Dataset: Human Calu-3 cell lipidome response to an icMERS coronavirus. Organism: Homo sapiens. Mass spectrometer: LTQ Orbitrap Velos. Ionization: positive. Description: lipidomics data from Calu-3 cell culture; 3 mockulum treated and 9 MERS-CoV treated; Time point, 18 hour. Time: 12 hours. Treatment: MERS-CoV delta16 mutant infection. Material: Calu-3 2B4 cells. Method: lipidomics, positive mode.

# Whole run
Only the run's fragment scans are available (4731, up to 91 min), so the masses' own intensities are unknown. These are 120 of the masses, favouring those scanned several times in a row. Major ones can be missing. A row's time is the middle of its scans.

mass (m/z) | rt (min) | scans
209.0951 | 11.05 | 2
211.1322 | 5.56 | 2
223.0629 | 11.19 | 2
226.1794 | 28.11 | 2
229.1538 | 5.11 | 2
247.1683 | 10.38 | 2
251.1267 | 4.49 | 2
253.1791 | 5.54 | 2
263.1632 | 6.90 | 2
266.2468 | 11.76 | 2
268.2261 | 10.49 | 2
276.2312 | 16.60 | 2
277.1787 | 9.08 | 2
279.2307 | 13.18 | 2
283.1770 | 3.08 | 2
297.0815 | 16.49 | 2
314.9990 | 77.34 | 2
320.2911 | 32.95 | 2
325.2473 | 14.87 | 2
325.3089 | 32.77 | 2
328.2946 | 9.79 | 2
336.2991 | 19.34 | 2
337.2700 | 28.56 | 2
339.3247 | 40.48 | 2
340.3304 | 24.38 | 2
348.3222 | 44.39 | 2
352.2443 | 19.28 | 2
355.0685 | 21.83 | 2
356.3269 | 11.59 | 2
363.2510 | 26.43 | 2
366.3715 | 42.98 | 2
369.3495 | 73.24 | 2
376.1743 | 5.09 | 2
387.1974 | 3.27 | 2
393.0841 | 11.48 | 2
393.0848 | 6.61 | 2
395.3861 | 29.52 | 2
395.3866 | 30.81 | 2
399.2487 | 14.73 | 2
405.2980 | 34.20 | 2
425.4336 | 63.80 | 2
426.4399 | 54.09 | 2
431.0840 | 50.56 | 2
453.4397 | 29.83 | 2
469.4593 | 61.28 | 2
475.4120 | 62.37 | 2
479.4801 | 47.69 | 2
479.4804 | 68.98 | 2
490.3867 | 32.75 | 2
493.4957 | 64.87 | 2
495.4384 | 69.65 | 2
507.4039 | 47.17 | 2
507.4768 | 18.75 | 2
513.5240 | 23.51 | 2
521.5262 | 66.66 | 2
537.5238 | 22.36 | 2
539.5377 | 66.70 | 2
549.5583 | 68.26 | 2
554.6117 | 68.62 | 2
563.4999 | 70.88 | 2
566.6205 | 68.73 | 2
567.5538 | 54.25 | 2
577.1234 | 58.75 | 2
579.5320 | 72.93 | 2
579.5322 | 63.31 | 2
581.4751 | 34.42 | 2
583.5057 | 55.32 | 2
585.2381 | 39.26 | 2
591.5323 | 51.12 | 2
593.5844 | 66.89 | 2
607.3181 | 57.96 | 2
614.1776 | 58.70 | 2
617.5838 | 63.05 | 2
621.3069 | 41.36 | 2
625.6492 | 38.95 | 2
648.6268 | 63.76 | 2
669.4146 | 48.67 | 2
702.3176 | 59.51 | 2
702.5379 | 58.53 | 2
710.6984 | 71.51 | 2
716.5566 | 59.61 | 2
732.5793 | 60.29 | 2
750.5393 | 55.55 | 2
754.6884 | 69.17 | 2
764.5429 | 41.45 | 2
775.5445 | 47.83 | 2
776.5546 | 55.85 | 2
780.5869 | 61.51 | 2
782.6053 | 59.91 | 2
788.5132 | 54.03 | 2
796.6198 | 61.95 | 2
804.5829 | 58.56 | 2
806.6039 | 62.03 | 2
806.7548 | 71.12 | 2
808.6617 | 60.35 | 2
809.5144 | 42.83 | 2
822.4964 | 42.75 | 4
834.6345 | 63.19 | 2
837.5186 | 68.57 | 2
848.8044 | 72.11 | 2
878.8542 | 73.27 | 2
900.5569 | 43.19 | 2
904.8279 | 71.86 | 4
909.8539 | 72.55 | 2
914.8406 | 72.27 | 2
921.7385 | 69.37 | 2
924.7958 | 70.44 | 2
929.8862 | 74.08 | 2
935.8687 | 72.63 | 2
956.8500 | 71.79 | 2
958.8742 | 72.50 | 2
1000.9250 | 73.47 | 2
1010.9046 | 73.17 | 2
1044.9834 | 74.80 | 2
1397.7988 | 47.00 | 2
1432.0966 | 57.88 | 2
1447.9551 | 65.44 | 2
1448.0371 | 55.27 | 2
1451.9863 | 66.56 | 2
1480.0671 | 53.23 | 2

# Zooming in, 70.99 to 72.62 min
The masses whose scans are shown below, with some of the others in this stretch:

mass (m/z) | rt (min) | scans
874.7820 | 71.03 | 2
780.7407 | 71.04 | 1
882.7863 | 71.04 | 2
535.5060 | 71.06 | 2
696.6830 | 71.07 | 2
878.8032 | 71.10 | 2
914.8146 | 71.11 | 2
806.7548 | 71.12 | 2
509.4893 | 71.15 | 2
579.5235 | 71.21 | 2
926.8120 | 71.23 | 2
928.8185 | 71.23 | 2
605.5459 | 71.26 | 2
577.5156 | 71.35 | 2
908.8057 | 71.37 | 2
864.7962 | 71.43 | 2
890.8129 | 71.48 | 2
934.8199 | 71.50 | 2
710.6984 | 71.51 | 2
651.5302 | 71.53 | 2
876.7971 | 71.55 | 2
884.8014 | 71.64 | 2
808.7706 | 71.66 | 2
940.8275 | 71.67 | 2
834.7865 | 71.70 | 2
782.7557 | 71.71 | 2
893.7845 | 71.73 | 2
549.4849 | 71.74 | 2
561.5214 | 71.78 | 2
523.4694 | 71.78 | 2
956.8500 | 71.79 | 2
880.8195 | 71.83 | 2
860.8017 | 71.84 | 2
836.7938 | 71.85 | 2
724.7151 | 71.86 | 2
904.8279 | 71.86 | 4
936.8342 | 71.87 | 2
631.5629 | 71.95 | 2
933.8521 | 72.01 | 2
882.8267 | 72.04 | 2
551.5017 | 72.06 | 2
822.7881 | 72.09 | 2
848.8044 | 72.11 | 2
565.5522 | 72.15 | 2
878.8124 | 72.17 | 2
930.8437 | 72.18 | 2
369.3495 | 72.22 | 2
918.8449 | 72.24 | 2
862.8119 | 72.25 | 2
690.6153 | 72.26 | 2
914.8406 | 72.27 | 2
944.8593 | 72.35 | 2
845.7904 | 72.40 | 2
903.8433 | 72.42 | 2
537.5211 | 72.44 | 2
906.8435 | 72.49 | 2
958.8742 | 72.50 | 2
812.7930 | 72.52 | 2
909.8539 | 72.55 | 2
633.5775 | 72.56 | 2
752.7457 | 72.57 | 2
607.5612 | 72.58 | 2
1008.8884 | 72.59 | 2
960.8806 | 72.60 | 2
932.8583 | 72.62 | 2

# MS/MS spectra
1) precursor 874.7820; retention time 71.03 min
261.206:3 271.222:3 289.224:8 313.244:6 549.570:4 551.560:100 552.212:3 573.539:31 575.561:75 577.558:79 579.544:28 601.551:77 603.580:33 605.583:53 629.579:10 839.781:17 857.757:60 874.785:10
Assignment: Ion formula probably C55H104NO6+.

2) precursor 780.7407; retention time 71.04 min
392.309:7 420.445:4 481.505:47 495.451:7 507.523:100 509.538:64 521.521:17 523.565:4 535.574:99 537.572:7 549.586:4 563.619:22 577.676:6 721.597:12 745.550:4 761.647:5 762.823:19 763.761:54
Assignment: Ion formula probably C49H98NO5+.

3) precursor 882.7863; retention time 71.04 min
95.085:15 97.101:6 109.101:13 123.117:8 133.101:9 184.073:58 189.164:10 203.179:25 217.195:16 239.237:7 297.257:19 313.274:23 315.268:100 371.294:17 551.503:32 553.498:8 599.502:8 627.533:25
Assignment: Small ions: 133.101 C10H13+, 123.117 C9H15+, 109.101 C8H13+, 97.101 C7H13+, 95.085 C7H11+.

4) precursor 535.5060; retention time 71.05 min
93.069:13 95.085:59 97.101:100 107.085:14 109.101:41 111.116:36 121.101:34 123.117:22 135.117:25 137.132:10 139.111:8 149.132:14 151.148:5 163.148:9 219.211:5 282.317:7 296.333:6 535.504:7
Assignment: Ion formula probably C35H67O3+.
Fragment ions:
  93.069 C7H9+
  95.085 C7H11+
  97.101 C7H13+
  107.085 C8H11+
  109.101 C8H13+
  111.116 C8H15+
  121.101 C9H13+
  123.117 C9H15+
  135.117 C10H15+
  137.132 C10H17+
  139.111 C9H15O+
  149.132 C11H17+
  151.148 C11H19+
  163.148 C12H19+
  219.211 C16H27+
  535.504 precursor

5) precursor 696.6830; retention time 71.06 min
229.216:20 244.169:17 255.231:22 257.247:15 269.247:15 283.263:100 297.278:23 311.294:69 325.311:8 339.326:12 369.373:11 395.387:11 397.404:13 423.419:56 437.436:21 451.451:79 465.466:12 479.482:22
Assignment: Tentatively dinonadecan-9-yl hexanedioate, CCCCCCCCCCC(CCCCCCCC)OC(=O)CCCCC(=O)OC(CCCCCCCC)CCCCCCCCCC or a related isomer (C44H86O4, [M+NH4]+).
Fragment ions:
  229.216 C14H29O2+
  255.231 C16H31O2+
  257.247 C16H33O2+
  269.247 C17H33O2+
  283.263 C18H35O2+
  297.278 C19H37O2+
  311.294 C20H39O2+
  325.311 C21H41O2+
  339.326 C22H43O2+
  369.373 C24H49O2+
  395.387 C26H51O2+
  397.404 C26H53O2+
  423.419 C28H55O2+
  437.436 C29H57O2+
  451.451 C30H59O2+
  465.466 C31H61O2+
  479.482 C32H63O2+

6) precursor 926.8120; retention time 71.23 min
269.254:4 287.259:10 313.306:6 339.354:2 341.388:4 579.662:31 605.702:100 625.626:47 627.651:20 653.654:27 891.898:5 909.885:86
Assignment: Ion formula probably C59H108NO6+.

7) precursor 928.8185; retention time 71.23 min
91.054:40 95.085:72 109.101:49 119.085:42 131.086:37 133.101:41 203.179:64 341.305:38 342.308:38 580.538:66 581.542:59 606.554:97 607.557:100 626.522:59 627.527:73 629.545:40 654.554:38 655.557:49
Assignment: The ion is C59H108NO6+. Likely class: Glycerolipids. The selected precursor is its M+2 isotope peak.

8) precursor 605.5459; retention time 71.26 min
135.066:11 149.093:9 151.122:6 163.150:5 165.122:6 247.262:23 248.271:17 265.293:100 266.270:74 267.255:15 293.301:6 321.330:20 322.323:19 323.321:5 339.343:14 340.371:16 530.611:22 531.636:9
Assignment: The ion is C39H73O4+. This scan alone may not settle the call.

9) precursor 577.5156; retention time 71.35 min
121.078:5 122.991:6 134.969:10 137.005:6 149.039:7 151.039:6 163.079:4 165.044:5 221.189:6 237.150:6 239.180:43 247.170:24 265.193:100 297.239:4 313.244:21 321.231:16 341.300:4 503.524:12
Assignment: The ion is C37H69O4+. This scan alone may not settle the call.

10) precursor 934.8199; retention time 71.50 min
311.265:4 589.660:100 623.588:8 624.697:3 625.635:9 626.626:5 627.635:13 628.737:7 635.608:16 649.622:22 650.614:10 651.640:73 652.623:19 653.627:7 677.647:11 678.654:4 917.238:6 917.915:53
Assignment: Ion formula probably C61H108NO5+. This scan alone may not settle the call.

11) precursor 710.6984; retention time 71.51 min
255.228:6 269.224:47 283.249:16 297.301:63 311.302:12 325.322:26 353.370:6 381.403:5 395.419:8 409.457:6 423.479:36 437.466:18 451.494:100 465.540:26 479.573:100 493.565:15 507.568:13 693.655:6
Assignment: Ion formula probably C45H92NO4+.

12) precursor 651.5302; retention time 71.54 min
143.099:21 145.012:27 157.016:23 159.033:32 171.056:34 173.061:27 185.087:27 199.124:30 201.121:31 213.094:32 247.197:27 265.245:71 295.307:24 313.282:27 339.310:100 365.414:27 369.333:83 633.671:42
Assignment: The ion is C43H71O4+. This scan alone may not settle the call. Much of the strong signal is not assigned to this ion.

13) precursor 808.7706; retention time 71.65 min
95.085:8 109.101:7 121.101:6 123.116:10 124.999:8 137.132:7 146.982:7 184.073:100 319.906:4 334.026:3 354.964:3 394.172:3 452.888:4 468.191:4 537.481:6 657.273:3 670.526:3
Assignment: Small ions: 137.132 C10H17+, 123.116 C9H15+, 121.101 C9H13+, 109.101 C8H13+, 95.085 C7H11+.

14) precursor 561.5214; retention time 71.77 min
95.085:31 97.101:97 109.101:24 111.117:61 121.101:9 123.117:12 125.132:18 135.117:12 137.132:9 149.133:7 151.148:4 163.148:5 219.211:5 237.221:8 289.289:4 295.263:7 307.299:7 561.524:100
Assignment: Ranked ion formulas (unconfirmed): C37H69O3+, score 0.90. If C37H69O3+: assigned ions: 307.299 C21H39O+, 295.263 C19H35O2+, 289.289 C21H37+, 237.221 C16H29O+, 219.211 C16H27+, 163.148 C12H19+, 151.148 C11H19+, 149.133 C11H17+, 137.132 C10H17+, 135.117 C10H15+, 125.132 C9H17+, 123.117 C9H15+, 121.101 C9H13+, 111.117 C8H15+, 109.101 C8H13+, 97.101 C7H13+, 95.085 C7H11+.

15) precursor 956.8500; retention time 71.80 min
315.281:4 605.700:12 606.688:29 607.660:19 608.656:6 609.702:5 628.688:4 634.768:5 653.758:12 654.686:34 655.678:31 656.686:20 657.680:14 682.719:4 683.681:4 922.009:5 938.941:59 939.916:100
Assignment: Ion formula probably C61H112NO6+. The selected precursor is its M+2 isotope peak.

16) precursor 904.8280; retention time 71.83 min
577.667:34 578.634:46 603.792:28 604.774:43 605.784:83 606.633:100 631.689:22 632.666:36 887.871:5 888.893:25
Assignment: Ion formula probably C57H110NO6+.

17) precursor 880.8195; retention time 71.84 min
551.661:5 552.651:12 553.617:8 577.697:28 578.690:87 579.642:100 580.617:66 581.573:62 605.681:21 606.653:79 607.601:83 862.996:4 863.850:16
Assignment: Ion formula probably C55H108NO6+. The selected precursor is its M+2 isotope peak.

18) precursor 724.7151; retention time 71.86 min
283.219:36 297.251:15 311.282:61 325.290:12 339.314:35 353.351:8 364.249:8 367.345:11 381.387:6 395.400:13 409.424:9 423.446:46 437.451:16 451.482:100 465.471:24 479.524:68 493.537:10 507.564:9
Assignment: Ion formula probably C46H94NO4+. This scan alone may not settle the call.

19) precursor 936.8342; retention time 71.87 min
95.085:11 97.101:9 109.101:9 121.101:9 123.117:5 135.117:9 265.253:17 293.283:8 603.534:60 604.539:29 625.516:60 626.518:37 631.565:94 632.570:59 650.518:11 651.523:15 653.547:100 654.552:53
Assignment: Ion formula probably C61H110NO5+.
Fragment ions:
  95.085 C7H11+
  97.101 C7H13+
  109.101 C8H13+
  121.101 C9H13+
  123.117 C9H15+
  135.117 C10H15+
  265.253 C18H33O+
  293.283 C20H37O+
  603.534 C39H71O4+
  625.516 C41H69O4+
  631.565 C41H75O4+
  651.523 C42H69NO4+•
  653.547 C43H73O4+

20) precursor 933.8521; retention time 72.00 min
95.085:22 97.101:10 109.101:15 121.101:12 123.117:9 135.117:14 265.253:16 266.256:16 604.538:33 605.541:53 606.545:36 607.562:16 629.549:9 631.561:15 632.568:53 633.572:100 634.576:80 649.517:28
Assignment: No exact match. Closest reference: TG 56:2 ([M+NH4]+ 932.8641), shifted by +0.9952 (+N -CH). 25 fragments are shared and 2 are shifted. Formula C58H109NO6, [M+NH4]+. The link is tentative.
Fragment ions:
  95.085 C7H11+
  97.101 C7H13+
  109.101 C8H13+
  121.101 C9H13+
  123.117 C9H15+
  135.117 C10H15+
  265.253 C18H33O+
  631.561 C36H75N2O6+
  634.576 C40H76NO4+

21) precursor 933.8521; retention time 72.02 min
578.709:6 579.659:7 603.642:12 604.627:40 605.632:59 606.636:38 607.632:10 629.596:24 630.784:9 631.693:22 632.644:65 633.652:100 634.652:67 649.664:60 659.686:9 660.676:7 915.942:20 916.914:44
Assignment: Ion formula probably C58H113N2O6+. This scan alone may not settle the call.
Fragment ions:
  603.642 C42H83O+
  605.632 C40H81N2O+
  629.596 C41H77N2O2+
  633.652 C43H85O2+
  634.652 C42H84NO2+

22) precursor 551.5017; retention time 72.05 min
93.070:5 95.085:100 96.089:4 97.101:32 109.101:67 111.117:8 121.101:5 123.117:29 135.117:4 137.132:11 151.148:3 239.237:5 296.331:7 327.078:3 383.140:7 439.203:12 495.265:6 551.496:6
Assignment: The ion is C35H67O4+.
Fragment ions:
  93.070 C7H9+
  95.085 C7H11+
  97.101 C7H13+
  109.101 C8H13+
  111.117 C8H15+
  121.101 C9H13+
  123.117 C9H15+
  137.132 C10H17+
  239.237 C16H31O+

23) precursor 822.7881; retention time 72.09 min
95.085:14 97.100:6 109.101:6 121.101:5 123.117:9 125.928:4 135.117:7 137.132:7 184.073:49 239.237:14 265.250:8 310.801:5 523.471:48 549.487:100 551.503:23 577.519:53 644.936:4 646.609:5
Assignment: Small ions: 137.132 C10H17+, 135.117 C10H15+, 123.117 C9H15+, 121.101 C9H13+, 109.101 C8H13+, 95.085 C7H11+.

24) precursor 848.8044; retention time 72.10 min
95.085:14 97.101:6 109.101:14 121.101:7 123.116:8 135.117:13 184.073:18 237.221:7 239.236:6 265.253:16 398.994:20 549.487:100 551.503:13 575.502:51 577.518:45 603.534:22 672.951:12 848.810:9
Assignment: Ion formula probably C54H106NO5+.
Fragment ions:
  95.085 C7H11+
  97.101 C7H13+
  109.101 C8H13+
  121.101 C9H13+
  123.116 C9H15+
  135.117 C10H15+
  237.221 C16H29O+
  239.236 C16H31O+
  265.253 C18H33O+
  549.487 C35H65O4+
  551.503 C35H67O4+
  577.518 C37H69O4+
  848.810 precursor

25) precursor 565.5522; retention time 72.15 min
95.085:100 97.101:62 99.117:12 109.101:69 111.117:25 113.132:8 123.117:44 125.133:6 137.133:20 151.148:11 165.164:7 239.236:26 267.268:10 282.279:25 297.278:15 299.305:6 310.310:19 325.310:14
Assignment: Ranked ion formulas (unconfirmed): C37H73O3+, score 0.67. If right, neutral C37H72O3, [M+H]+. If C37H73O3+: assigned product ions: 325.310 C21H41O2+, 297.278 C19H37O2+, 267.268 C18H35O+, 239.236 C16H31O+, 165.164 C12H21+, 151.148 C11H19+, 137.133 C10H17+, 125.133 C9H17+, 123.117 C9H15+, 113.132 C8H17+, 111.117 C8H15+, 109.101 C8H13+, 99.117 C7H15+, 97.101 C7H13+, 95.085 C7H11+.

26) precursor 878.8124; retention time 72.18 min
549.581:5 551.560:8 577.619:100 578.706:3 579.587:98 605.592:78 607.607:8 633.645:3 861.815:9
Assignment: Ion formula probably C55H108NO6+. This scan alone may not settle the call.

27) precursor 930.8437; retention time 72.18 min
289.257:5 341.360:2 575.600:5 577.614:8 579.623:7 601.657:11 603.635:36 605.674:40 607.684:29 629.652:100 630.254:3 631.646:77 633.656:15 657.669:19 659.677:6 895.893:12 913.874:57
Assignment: Ion formula probably C59H112NO6+.

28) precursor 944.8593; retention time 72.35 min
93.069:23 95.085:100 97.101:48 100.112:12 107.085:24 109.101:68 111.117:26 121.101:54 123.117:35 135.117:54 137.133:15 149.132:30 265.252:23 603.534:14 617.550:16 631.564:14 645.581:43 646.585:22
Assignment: The ion is C60H114NO6+. Likely class: Glycerolipids.
Fragment ions:
  93.069 C7H9+
  95.085 C7H11+
  97.101 C7H13+
  107.085 C8H11+
  109.101 C8H13+
  111.117 C8H15+
  121.101 C9H13+
  123.117 C9H15+
  135.117 C10H15+
  137.133 C10H17+
  149.132 C11H17+
  265.252 C18H33O+
  603.534 C39H71O4+
  617.550 C40H73O4+
  631.564 C41H75O4+
  645.581 C42H77O4+

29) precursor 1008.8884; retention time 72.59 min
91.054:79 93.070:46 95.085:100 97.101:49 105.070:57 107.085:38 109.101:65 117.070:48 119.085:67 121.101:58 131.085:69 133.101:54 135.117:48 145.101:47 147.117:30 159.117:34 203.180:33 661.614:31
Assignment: Ion formula probably C65H118NO6+.
Fragment ions:
  91.054 C7H7+
  93.070 C7H9+
  95.085 C7H11+
  97.101 C7H13+
  105.070 C8H9+
  107.085 C8H11+
  109.101 C8H13+
  117.070 C9H9+
  119.085 C9H11+
  121.101 C9H13+
  131.085 C10H11+
  133.101 C10H13+
  135.117 C10H15+
  145.101 C11H13+
  147.117 C11H15+
  159.117 C12H15+
  203.180 C15H23+
  661.614 C43H81O4+

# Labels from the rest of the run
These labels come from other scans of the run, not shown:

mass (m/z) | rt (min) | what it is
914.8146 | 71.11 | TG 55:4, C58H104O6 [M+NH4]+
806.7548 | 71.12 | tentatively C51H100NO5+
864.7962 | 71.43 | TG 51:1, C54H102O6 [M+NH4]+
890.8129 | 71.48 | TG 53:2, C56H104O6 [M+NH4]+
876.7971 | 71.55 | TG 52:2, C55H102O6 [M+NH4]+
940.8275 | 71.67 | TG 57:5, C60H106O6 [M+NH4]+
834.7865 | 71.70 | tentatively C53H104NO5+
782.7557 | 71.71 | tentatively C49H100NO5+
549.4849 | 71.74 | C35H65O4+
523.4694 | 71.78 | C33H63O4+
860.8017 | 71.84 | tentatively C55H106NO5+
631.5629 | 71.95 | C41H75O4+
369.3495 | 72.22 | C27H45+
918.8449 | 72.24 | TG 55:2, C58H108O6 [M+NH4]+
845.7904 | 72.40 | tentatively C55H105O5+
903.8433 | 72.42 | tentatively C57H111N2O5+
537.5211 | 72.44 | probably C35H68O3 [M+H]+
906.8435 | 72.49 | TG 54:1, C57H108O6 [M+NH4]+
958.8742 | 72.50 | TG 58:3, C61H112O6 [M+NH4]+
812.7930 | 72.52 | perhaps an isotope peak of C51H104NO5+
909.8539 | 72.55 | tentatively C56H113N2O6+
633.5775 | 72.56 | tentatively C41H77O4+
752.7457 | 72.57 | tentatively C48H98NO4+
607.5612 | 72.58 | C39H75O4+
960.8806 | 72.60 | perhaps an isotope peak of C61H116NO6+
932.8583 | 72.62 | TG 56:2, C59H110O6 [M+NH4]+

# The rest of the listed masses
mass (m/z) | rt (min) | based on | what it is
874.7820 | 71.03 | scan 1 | tentatively C55H104NO6+
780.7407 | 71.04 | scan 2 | tentatively C49H98NO5+
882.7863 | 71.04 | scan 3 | unassigned
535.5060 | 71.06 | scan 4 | tentatively C35H67O3+
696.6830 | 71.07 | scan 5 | tentatively dinonadecan-9-yl hexanedioate or an isomer, C44H86O4 [M+NH4]+
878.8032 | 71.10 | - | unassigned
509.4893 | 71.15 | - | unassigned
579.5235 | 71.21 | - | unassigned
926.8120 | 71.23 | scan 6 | tentatively C59H108NO6+
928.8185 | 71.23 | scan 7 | perhaps an isotope peak of C59H108NO6+
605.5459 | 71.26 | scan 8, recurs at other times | probably C39H73O4+ (perhaps background, or a peak's tail)
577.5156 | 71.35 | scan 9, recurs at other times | probably C37H69O4+ (perhaps background, or a peak's tail)
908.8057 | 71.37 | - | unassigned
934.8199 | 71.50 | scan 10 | tentatively C61H108NO5+
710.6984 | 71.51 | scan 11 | tentatively C45H92NO4+
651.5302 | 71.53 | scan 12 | probably C43H71O4+ (the spectrum may be mixed)
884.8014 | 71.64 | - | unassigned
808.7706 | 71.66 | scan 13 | unassigned
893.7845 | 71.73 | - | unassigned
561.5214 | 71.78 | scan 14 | unassigned
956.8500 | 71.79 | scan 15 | perhaps an isotope peak of C61H112NO6+
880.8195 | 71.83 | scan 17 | perhaps an isotope peak of C55H108NO6+
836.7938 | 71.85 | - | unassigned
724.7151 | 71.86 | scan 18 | tentatively C46H94NO4+
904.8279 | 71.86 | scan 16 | tentatively C57H110NO6+
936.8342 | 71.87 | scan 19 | tentatively C61H110NO5+
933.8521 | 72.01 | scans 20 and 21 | probably C58H109NO6 [M+NH4]+
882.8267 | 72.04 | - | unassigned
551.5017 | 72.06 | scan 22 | C35H67O4+
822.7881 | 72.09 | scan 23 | unassigned
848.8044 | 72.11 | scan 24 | tentatively C54H106NO5+
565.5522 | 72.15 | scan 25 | unassigned
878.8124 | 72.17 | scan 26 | tentatively C55H108NO6+
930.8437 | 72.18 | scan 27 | tentatively C59H112NO6+
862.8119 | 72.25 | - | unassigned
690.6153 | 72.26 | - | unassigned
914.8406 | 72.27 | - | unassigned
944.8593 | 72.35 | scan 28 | C60H114NO6+
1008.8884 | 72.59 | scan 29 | tentatively C65H118NO6+